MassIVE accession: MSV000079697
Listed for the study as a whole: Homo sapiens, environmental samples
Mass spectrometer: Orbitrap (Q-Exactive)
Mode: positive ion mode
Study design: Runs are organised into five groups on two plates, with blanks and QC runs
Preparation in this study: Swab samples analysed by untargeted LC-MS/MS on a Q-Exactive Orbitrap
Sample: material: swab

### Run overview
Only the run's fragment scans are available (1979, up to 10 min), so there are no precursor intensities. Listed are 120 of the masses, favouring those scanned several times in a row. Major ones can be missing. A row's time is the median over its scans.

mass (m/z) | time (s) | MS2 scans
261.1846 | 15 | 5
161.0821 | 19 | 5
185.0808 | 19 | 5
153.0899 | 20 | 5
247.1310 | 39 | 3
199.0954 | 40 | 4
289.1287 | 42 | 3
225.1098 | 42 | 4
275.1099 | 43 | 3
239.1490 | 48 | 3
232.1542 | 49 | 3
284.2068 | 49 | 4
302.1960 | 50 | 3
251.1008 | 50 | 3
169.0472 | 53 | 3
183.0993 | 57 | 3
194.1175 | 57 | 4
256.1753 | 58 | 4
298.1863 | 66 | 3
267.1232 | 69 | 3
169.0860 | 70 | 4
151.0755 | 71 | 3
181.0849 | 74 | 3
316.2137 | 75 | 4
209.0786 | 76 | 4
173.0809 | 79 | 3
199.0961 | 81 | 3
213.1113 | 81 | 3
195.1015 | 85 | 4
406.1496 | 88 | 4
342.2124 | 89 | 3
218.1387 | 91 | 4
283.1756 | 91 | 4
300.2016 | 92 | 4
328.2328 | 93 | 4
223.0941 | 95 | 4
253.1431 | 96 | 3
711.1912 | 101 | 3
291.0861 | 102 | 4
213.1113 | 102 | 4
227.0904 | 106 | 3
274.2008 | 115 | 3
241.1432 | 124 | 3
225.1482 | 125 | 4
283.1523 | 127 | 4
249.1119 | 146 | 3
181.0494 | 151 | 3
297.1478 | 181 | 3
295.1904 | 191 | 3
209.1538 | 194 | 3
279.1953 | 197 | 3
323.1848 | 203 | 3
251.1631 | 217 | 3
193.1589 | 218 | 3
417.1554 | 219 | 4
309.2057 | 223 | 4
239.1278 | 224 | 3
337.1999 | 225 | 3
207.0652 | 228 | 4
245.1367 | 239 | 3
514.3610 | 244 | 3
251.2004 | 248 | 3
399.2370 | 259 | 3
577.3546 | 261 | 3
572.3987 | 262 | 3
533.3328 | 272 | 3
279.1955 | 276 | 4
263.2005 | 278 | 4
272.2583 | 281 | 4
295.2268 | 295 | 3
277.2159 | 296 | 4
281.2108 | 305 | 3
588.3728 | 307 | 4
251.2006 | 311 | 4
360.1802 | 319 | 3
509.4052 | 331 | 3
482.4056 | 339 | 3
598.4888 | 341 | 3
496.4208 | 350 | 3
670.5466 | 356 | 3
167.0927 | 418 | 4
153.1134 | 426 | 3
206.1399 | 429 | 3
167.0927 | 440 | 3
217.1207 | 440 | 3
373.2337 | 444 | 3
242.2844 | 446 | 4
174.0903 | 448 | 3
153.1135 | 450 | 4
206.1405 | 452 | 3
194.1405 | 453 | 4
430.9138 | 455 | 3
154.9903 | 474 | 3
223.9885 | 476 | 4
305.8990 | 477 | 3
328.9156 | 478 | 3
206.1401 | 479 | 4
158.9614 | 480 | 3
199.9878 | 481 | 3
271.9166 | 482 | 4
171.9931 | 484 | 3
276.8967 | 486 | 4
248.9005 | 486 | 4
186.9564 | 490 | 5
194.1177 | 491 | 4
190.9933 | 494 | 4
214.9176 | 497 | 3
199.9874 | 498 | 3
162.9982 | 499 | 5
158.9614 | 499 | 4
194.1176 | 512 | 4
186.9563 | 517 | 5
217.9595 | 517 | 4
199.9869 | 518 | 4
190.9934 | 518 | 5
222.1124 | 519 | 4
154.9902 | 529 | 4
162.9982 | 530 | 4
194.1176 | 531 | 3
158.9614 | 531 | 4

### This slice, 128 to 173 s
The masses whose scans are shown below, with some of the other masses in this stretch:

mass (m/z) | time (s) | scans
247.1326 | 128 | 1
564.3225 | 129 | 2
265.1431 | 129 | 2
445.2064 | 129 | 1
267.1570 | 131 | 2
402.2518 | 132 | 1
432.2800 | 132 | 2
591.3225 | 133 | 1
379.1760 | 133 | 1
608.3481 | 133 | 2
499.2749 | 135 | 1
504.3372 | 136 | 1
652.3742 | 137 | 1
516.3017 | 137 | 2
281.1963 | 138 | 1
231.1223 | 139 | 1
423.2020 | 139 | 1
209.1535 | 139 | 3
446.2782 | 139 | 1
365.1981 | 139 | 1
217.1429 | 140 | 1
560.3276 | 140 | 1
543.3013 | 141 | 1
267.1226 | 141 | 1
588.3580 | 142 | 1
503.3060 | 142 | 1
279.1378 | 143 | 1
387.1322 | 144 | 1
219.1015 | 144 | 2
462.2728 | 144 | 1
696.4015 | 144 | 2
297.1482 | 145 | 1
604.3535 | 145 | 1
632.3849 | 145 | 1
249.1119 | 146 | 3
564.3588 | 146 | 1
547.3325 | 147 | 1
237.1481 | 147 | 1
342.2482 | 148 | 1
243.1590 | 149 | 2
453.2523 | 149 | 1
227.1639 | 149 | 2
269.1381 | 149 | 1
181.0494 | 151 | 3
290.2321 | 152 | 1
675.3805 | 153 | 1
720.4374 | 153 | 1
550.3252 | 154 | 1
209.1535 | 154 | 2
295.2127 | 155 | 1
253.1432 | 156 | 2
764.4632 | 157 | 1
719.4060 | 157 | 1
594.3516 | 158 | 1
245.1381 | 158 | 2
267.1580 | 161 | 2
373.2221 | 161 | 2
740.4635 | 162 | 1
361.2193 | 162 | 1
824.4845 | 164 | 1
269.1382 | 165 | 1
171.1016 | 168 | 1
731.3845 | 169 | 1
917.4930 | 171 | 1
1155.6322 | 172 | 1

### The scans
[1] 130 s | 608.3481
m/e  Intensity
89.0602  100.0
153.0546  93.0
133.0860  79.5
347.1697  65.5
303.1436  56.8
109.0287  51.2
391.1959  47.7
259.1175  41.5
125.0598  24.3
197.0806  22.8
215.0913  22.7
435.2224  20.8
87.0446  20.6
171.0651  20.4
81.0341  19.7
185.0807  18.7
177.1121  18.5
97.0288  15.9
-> By mass alone: 153.0546 C8H9O3+, 133.0860 C6H13O3+, 125.0598 C7H9O2+, 109.0287 C6H5O2+, 97.0288 C5H5O2+, 89.0602 C4H9O2+, 87.0446 C4H7O2+, 81.0341 C5H5O+.

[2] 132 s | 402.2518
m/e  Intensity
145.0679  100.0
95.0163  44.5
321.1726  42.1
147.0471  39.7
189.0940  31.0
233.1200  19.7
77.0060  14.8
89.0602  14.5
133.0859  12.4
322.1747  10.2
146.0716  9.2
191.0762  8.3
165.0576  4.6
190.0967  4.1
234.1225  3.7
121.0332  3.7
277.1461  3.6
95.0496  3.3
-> By mass alone: 133.0859 C6H13O3+, 89.0602 C4H9O2+.

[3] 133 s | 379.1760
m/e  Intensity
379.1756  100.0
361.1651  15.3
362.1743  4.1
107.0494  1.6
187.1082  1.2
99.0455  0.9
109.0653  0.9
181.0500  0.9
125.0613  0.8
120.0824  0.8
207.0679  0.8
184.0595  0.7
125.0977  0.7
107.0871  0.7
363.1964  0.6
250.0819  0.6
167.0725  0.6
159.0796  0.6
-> Precursor loses H2O to 361.1651. By mass alone: 109.0653 C7H9O+, 107.0494 C7H7O+.

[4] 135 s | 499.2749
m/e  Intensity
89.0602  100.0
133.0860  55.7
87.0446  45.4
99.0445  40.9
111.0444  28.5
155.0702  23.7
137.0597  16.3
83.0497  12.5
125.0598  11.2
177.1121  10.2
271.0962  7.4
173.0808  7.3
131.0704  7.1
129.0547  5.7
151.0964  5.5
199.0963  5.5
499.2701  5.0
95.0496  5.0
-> C22H43O12+; most likely C22H42O12 as [M+H]+. No structure assigned.
Chance of each structure for C22H42O12 [M+H]+:
- 0.43 OCCOCCOCCOCCOC1COC2C(OCCOCCOCCOCCO)COC12
- 0.11 O=C(CCCCC(=O)OCCOCCOCCOCCO)OCCOCCOCCOCCO
- 0.46 not listed
Peak formulas, by exact mass:
- 83.0497 C5H7O+
- 87.0446 C4H7O2+
- 89.0602 C4H9O2+
- 95.0496 C6H7O+
- 99.0445 C5H7O2+
- 111.0444 C6H7O2+
- 125.0598 C7H9O2+
- 129.0547 C6H9O3+
- 131.0704 C6H11O3+
- 133.0860 C6H13O3+
- 137.0597 C8H9O2+
- 151.0964 C6H15O4+
- 155.0702 C8H11O3+
- 173.0808 C8H13O4+
- 177.1121 C8H17O4+
- 199.0963 C10H15O4+
- 271.0962 C16H15O4+
- 499.2701 C22H43O12+ (precursor)

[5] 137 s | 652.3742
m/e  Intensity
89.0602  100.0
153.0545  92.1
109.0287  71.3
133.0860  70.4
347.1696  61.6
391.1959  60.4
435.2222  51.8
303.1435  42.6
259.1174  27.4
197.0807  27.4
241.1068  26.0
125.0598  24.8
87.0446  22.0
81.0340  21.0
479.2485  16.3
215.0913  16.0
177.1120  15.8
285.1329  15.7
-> By mass alone: 153.0545 C8H9O3+, 133.0860 C6H13O3+, 125.0598 C7H9O2+, 109.0287 C6H5O2+, 89.0602 C4H9O2+, 87.0446 C4H7O2+, 81.0340 C5H5O+.

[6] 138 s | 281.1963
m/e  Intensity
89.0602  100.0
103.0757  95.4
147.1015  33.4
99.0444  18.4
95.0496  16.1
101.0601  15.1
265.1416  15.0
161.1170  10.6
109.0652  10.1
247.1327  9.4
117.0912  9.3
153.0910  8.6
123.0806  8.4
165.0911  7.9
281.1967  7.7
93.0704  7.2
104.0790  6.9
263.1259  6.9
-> C13H29O6+; most likely C13H28O6 as [M+H]+. No structure assigned.
Peak formulas, by exact mass:
- 89.0602 C4H9O2+ (C9H20O4 lost)
- 93.0704 C7H9+
- 95.0496 C6H7O+
- 99.0444 C5H7O2+
- 101.0601 C5H9O2+
- 103.0757 C5H11O2+ (C8H18O4 lost)
- 109.0652 C7H9O+
- 117.0912 C6H13O2+ (C7H16O4 lost)
- 147.1015 C7H15O3+ (C6H14O3 lost)
- 153.0910 C9H13O2+
- 161.1170 C8H17O3+ (C5H12O3 lost)
- 165.0911 C10H13O2+
- 281.1967 C13H29O6+ (precursor)

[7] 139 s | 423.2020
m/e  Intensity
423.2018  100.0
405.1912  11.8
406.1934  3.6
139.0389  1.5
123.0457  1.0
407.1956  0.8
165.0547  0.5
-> Tentative composition C22H31O8+. A better scan would help confirm this.
Chance of each structure for C22H30O8 [M+H]+:
- 0.30 5,5'-Dimethoxysecoisolariciresinol, COc1cc(CC(CO)C(CO)Cc2cc(OC)c(O)c(OC)c2)cc(OC)c1O
- 0.70 not listed
Peak formulas, by exact mass:
- 139.0389 C7H7O3+
- 165.0547 C9H9O3+
- 405.1912 C22H29O7+ (H2O lost)
- 423.2018 C22H31O8+ (precursor)

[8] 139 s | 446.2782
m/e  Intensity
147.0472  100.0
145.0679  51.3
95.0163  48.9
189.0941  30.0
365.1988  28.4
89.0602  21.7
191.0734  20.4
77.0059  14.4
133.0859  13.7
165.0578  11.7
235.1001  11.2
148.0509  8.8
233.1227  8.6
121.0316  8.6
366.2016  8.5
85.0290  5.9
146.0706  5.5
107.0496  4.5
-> By mass alone: 133.0859 C6H13O3+, 89.0602 C4H9O2+, 85.0290 C4H5O2+.

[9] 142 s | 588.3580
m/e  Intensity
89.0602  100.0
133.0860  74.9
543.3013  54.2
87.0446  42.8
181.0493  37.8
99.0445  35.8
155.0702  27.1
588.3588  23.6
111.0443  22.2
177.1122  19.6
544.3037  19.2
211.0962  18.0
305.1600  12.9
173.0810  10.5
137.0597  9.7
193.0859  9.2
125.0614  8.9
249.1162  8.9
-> C26H54NO13+; most likely C26H50O13 as [M+NH4]+. No structure assigned.
Peak formulas, by exact mass:
- 87.0446 C4H7O2+
- 89.0602 C4H9O2+
- 99.0445 C5H7O2+
- 111.0443 C6H7O2+
- 133.0860 C6H13O3+
- 137.0597 C8H9O2+
- 155.0702 C8H11O3+
- 173.0810 C8H13O4+
- 177.1122 C8H17O4+
- 181.0493 C9H9O4+
- 193.0859 C11H13O3+
- 211.0962 C11H15O4+
- 305.1600 C14H25O7+
- 543.3013 C24H47O13+ (C2H7N lost)
- 588.3588 C26H54NO13+ (precursor)

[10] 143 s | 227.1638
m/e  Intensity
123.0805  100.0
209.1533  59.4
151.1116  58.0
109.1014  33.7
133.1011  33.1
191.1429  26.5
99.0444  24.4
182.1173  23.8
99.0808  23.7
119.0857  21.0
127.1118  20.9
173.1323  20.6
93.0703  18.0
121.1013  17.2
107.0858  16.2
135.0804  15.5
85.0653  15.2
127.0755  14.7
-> C13H23O3+; most likely C13H22O3 as [M+H]+. No structure assigned.
Chance of each structure for C13H22O3 [M+H]+:
- 0.19 6,6-dimethyl-2,5,10-undecanetrione, CC(=O)CCCC(C)(C)C(=O)CCC(C)=O
- 0.81 not listed
Peak formulas, by exact mass:
- 85.0653 C5H9O+ (C8H14O2 lost)
- 93.0703 C7H9+ (C6H14O3 lost)
- 99.0444 C5H7O2+ (C8H16O lost)
- 99.0808 C6H11O+ (C7H12O2 lost)
- 107.0858 C8H11+ (C5H12O3 lost)
- 109.1014 C8H13+ (C5H10O3 lost)
- 119.0857 C9H11+
- 121.1013 C9H13+ (C4H10O3 lost)
- 127.0755 C7H11O2+ (C6H12O lost)
- 127.1118 C8H15O+ (C5H8O2 lost)
- 133.1011 C10H13+
- 151.1116 C10H15O+ (C3H8O2 lost)
- 173.1323 C13H17+ (3 H2O lost)
- 191.1429 C13H19O+ (2 H2O lost)
- 209.1533 C13H21O2+ (H2O lost)

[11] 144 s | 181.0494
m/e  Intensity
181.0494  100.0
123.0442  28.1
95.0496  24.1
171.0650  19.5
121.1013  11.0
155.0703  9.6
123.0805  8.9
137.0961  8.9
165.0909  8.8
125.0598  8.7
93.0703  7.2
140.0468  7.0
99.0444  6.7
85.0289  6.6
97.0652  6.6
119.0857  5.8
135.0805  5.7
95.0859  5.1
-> Composition C9H9O4+; not identified further. Possibly formed in the source.
Peak formulas, by exact mass:
- 85.0289 C4H5O2+ (C5H4O2 lost)
- 93.0703 C7H9+ (C2O4 lost)
- 95.0496 C6H7O+ (C3H2O3 lost)
- 97.0652 C6H9O+ (C3O3 lost)
- 99.0444 C5H7O2+ (C4H2O2 lost)
- 123.0442 C7H7O2+ (C2H2O2 lost)
- 125.0598 C7H9O2+ (C2O2 lost)
- 140.0468 C7H8O3+•
- 181.0494 C9H9O4+ (precursor)

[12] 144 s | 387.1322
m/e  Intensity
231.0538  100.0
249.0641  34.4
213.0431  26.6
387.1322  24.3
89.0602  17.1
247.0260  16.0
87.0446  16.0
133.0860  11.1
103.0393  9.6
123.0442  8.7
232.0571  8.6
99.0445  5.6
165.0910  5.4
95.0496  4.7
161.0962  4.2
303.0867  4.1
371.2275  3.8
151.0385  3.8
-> By mass alone: 133.0860 C6H13O3+, 123.0442 C7H7O2+, 103.0393 C4H7O3+, 99.0445 C5H7O2+, 89.0602 C4H9O2+, 87.0446 C4H7O2+.

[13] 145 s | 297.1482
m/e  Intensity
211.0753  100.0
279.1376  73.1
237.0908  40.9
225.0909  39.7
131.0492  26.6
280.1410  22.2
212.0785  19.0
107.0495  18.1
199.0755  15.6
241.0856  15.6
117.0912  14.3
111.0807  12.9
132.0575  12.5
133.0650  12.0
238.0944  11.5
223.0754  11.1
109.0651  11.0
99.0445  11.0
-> Composition C19H21O3+; not identified further.
Peak formulas, by exact mass:
- 99.0445 C5H7O2+ (C14H14O lost)
- 107.0495 C7H7O+ (C12H14O2 lost)
- 109.0651 C7H9O+ (C12H12O2 lost)
- 111.0807 C7H11O+ (C12H10O2 lost)
- 117.0912 C6H13O2+ (C13H8O lost)
- 131.0492 C9H7O+ (C10H14O2 lost)
- 132.0575 C9H8O+•
- 133.0650 C9H9O+ (C10H12O2 lost)
- 199.0755 C13H11O2+ (C6H10O lost)
- 211.0753 C14H11O2+ (C5H10O lost)
- 223.0754 C15H11O2+ (C4H10O lost)
- 225.0909 C15H13O2+ (C4H8O lost)
- 237.0908 C16H13O2+ (C3H8O lost)
- 241.0856 C15H13O3+ (C4H8 lost)
- 279.1376 C19H19O2+ (H2O lost)

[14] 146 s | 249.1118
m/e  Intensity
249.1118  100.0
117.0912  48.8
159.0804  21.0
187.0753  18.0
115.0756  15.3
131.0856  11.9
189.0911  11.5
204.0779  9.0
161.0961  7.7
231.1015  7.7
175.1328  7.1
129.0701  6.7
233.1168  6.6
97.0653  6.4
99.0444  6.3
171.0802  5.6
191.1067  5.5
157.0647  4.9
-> Composition C14H17O4+; not identified further. Possibly formed in the source.
Peak formulas, by exact mass:
- 97.0653 C6H9O+ (C8H8O3 lost)
- 99.0444 C5H7O2+ (C9H10O2 lost)
- 115.0756 C6H11O2+ (C8H6O2 lost)
- 117.0912 C6H13O2+ (C8H4O2 lost)
- 129.0701 C10H9+ (C4H8O4 lost)
- 131.0856 C10H11+ (C4H6O4 lost)
- 157.0647 C11H9O+ (C3H8O3 lost)
- 159.0804 C11H11O+ (C3H6O3 lost)
- 161.0961 C11H13O+ (C3H4O3 lost)
- 171.0802 C12H11O+ (C2H6O3 lost)
- 187.0753 C12H11O2+ (C2H6O2 lost)
- 189.0911 C12H13O2+ (C2H4O2 lost)
- 191.1067 C12H15O2+ (C2H2O2 lost)
- 204.0779 C12H12O3+•
- 231.1015 C14H15O3+ (H2O lost)
- 249.1118 C14H17O4+ (precursor)

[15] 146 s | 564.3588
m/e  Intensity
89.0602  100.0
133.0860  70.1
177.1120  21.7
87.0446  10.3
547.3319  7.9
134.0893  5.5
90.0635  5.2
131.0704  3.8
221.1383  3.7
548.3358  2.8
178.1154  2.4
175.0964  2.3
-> dodecaethylene glycol, C24H50O13, [M+NH4]+, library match (level 2). SMILES OCCOCCOCCOCCOCCOCCOCCOCCOCCOCCOCCOCCO. (Organic oxygen compounds / Organooxygen compounds).
Peak formulas, by exact mass:
- 87.0446 C4H7O2+
- 89.0602 C4H9O2+ from *CCOCCO
- 131.0704 C6H11O3+
- 133.0860 C6H13O3+ from *CCOCCOCCO
- 175.0964 C8H15O4+
- 177.1120 C8H17O4+ from *CCOCCOCCOCCO
- 221.1383 C10H21O5+ from *CCOCCOCCOCCOCCO
- 547.3319 C24H51O13+ (NH3 lost)

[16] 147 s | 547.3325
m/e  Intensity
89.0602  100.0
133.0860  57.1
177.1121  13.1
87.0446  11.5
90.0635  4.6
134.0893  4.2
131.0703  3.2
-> Comes out with scan 15, and the two masses fit one molecule, C24H50O13, as [M+NH4]+ there and [M+H]+ here. Likely dodecaethylene glycol, OCCOCCOCCOCCOCCOCCOCCOCCOCCOCCOCCOCCO (C24H50O13, [M+H]+). Likely class: Organooxygen compounds.
Chance of each structure for C24H50O13 [M+H]+:
- 0.84 dodecaethylene glycol, OCCOCCOCCOCCOCCOCCOCCOCCOCCOCCOCCOCCO
- 0.16 not listed
Peak formulas, by exact mass:
- 87.0446 C4H7O2+
- 89.0602 C4H9O2+ from *CCOCCO
- 133.0860 C6H13O3+ from *CCOCCOCCO
- 177.1121 C8H17O4+ from *CCOCCOCCOCCO

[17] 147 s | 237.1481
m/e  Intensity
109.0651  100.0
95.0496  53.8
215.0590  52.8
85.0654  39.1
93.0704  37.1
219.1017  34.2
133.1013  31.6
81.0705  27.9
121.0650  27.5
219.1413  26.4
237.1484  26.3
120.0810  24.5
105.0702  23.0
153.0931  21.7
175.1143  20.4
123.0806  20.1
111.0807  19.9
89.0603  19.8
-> By mass alone: 133.1013 C10H13+, 121.0650 C8H9O+, 111.0807 C7H11O+, 109.0651 C7H9O+, 105.0702 C8H9+, 95.0496 C6H7O+, 93.0704 C7H9+, 89.0603 C4H9O2+, 85.0654 C5H9O+, 81.0705 C6H9+.

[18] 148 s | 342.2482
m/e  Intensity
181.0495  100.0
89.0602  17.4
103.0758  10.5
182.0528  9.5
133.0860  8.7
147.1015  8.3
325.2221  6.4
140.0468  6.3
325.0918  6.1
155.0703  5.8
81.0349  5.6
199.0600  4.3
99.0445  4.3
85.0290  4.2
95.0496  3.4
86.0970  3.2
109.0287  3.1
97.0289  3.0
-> C15H36NO7+; most likely C15H32O7 as [M+NH4]+. No structure assigned.

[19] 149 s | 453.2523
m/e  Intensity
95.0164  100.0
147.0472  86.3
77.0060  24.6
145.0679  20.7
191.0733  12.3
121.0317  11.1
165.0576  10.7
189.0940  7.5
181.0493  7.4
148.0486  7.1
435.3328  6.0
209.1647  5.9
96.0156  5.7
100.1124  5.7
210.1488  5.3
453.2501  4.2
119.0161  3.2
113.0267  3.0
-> By mass alone: 100.1124 C6H14N+. Ranked ion formulas (unconfirmed): C22H37N4O4S+, score 0.14.

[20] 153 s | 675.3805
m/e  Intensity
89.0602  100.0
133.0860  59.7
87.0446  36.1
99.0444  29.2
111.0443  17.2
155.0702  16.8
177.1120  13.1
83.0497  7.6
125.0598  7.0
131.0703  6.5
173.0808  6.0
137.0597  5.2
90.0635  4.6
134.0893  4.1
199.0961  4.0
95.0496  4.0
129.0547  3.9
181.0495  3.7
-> Tentative composition C30H59O16+.
Peak formulas, by exact mass:
- 83.0497 C5H7O+
- 87.0446 C4H7O2+
- 89.0602 C4H9O2+
- 99.0444 C5H7O2+
- 111.0443 C6H7O2+
- 125.0598 C7H9O2+
- 131.0703 C6H11O3+
- 133.0860 C6H13O3+
- 137.0597 C8H9O2+
- 155.0702 C8H11O3+
- 173.0808 C8H13O4+
- 177.1120 C8H17O4+

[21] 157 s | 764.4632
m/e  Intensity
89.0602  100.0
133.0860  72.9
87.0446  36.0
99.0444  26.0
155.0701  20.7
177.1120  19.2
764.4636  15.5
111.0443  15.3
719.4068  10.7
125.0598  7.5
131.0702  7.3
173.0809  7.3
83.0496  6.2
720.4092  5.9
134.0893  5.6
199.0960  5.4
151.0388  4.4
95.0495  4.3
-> Precursor loses C2H7N to 719.4068. By mass alone: 133.0860 C6H13O3+, 131.0702 C6H11O3+, 125.0598 C7H9O2+, 111.0443 C6H7O2+, 99.0444 C5H7O2+, 89.0602 C4H9O2+, 87.0446 C4H7O2+, 83.0496 C5H7O+.

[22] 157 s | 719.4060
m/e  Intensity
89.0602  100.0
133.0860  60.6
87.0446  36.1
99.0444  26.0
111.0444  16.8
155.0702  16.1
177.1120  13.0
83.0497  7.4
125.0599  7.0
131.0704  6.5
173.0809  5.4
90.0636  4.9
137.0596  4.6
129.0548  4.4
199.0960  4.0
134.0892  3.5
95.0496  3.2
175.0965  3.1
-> Tentative composition C32H63O17+. This ion alone may not settle the call.
Peak formulas, by exact mass:
- 83.0497 C5H7O+
- 87.0446 C4H7O2+
- 89.0602 C4H9O2+
- 99.0444 C5H7O2+
- 111.0444 C6H7O2+
- 125.0599 C7H9O2+
- 129.0548 C6H9O3+
- 131.0704 C6H11O3+
- 133.0860 C6H13O3+
- 137.0596 C8H9O2+
- 155.0702 C8H11O3+
- 173.0809 C8H13O4+
- 177.1120 C8H17O4+

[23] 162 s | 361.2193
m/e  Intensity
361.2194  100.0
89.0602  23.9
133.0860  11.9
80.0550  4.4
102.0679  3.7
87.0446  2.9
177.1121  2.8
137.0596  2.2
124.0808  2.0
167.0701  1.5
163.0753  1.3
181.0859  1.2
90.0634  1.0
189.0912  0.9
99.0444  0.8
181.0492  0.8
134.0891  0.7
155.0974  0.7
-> C16H34NaO7+; most likely C16H34O7 as [M+Na]+. No structure assigned. This ion alone may not settle the call.
Peak formulas, by exact mass:
- 87.0446 C4H7O2+
- 89.0602 C4H9O2+
- 133.0860 C6H13O3+
- 137.0596 C8H9O2+
- 163.0753 C10H11O2+
- 167.0701 C9H11O3+
- 177.1121 C8H17O4+ (C8H17NaO3 lost)
- 181.0859 C10H13O3+
- 361.2194 C16H34NaO7+ (precursor)

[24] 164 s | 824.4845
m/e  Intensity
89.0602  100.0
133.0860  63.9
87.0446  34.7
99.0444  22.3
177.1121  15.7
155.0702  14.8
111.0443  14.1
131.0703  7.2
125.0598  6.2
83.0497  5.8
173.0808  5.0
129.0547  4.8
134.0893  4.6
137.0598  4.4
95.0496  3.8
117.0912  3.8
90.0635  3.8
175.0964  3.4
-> Tentative composition C36H74NO19+.
Chance of each structure for C36H70O19 [M+NH4]+:
- 0.09 OCCOCCOCCOCCOCCOCCOCCOCCOC1COC2C(OCCOCCOCCOCCOCCOCCOCCO)COC12 (in silico)
- 0.03 OCCOCCOCCOCCOCCOCCOCCOCCOCCOC1COC2C(OCCOCCOCCOCCOCCOCCO)COC12 (in silico)
- 0.88 not listed
Peak formulas, by exact mass:
- 83.0497 C5H7O+
- 87.0446 C4H7O2+
- 89.0602 C4H9O2+
- 99.0444 C5H7O2+
- 111.0443 C6H7O2+
- 125.0598 C7H9O2+
- 129.0547 C6H9O3+
- 131.0703 C6H11O3+
- 133.0860 C6H13O3+
- 137.0598 C8H9O2+
- 155.0702 C8H11O3+
- 173.0808 C8H13O4+
- 177.1121 C8H17O4+

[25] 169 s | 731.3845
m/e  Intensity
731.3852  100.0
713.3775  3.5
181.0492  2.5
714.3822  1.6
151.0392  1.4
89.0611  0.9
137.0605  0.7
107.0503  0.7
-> Ranked ion formulas (unconfirmed): C36H59O15+, score 0.88. If right, neutral C36H58O15, [M+H]+. Assuming C36H59O15+: fragment formulas: 713.3775 C36H57O14+, 181.0492 C9H9O4+, 151.0392 C8H7O3+, 137.0605 C8H9O2+, 107.0503 C7H7O+.

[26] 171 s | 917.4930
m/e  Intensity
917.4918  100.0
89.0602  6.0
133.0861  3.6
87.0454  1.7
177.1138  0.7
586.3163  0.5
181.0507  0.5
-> By mass alone: 133.0861 C6H13O3+, 89.0602 C4H9O2+.

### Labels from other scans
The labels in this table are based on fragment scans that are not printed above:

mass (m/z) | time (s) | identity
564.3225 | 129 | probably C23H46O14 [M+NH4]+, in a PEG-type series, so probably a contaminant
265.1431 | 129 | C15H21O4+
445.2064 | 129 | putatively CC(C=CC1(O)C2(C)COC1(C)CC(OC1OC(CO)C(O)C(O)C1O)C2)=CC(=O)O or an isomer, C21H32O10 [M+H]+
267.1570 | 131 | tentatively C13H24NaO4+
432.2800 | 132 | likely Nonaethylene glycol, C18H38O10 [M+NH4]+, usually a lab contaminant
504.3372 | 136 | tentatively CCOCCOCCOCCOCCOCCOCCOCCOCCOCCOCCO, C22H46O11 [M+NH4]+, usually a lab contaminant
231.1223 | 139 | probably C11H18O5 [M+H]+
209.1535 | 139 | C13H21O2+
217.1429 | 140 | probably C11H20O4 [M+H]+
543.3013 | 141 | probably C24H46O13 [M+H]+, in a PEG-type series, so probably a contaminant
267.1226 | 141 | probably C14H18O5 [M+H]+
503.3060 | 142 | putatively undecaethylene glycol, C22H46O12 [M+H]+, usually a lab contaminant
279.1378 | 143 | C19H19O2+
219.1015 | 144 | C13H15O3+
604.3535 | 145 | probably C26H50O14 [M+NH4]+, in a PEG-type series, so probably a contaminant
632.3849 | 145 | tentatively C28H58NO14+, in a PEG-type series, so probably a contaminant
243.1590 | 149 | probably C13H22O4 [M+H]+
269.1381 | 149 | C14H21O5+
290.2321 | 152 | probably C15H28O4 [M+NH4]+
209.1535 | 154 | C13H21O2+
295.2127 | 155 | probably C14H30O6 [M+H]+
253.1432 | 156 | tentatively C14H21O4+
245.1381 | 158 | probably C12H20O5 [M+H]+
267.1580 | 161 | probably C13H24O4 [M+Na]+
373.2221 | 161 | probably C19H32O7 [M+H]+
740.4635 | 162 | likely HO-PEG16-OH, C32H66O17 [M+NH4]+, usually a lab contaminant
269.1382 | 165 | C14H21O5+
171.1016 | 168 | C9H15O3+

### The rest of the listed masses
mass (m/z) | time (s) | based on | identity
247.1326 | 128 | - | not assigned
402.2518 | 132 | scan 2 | not assigned
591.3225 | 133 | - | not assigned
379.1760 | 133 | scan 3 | not assigned
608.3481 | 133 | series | probably a PEG-type polymer or detergent, one of a series 44.026 Da apart in neutral mass
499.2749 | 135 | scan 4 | probably C22H42O12 [M+H]+, in a PEG-type series, so probably a contaminant
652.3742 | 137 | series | probably a PEG-type polymer or detergent, one of a series 44.026 Da apart in neutral mass
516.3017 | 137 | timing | probably [M+NH4]+ of the molecule that gives 499.2749 (C22H42O12), in a PEG-type series, so probably a contaminant
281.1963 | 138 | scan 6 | probably C13H28O6 [M+H]+
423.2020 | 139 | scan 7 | tentatively C22H31O8+
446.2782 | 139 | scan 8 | not assigned
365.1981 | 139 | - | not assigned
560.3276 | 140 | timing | probably [M+NH4]+ of the molecule that gives 543.3013 (C24H46O13), in a PEG-type series, so probably a contaminant
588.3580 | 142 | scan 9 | probably C26H50O13 [M+NH4]+, in a PEG-type series, so probably a contaminant
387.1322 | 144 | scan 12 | not assigned
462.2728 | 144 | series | probably a PEG-type polymer or detergent, one of a series 44.026 Da apart in neutral mass
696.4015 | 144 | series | probably a PEG-type polymer or detergent, one of a series 44.026 Da apart in neutral mass
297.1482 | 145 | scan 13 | C19H21O3+
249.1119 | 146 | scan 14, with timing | probably [M+H-H2O]+ of the molecule that gives 267.1226 (C14H18O5)
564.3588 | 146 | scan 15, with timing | probably [M+NH4]+ of the molecule that gives 547.3325 (likely dodecaethylene glycol), usually a lab contaminant
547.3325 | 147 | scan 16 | likely dodecaethylene glycol, C24H50O13 [M+H]+, usually a lab contaminant
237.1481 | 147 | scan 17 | not assigned
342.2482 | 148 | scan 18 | probably C15H32O7 [M+NH4]+
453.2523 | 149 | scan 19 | not assigned
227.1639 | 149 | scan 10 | probably C13H22O3 [M+H]+
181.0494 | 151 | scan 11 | C9H9O4+
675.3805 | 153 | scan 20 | tentatively C30H59O16+, in a PEG-type series, so probably a contaminant
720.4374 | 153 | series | probably a PEG-type polymer or detergent, one of a series 44.026 Da apart in neutral mass
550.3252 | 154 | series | probably a PEG-type polymer or detergent, one of a series 44.026 Da apart in neutral mass
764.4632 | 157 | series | probably a PEG-type polymer or detergent, one of a series 44.026 Da apart in neutral mass
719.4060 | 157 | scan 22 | tentatively C32H63O17+, in a PEG-type series, so probably a contaminant
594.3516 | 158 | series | probably a PEG-type polymer or detergent, one of a series 44.026 Da apart in neutral mass
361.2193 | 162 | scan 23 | probably C16H34O7 [M+Na]+
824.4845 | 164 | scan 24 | tentatively C36H74NO19+, in a PEG-type series, so probably a contaminant
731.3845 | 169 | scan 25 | not assigned
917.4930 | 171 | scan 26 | not assigned
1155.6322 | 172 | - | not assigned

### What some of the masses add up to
- At 135 s, 2 masses probably come from one molecule, C22H42O12, in a PEG-type series, so probably a contaminant: 499.2749 [M+H]+ and 516.3017 [M+NH4]+.
- At 141 s, 2 masses probably come from one molecule, C24H46O13, in a PEG-type series, so probably a contaminant: 543.3013 [M+H]+ and 560.3276 [M+NH4]+.
- At 141 s, 2 masses probably come from one molecule, C14H18O5: 267.1226 [M+H]+ and 249.1119 [M+H-H2O]+.
- At 147 s, 2 masses probably come from one molecule, likely dodecaethylene glycol (C24H50O13), usually a lab contaminant: 547.3325 [M+H]+ and 564.3588 [M+NH4]+.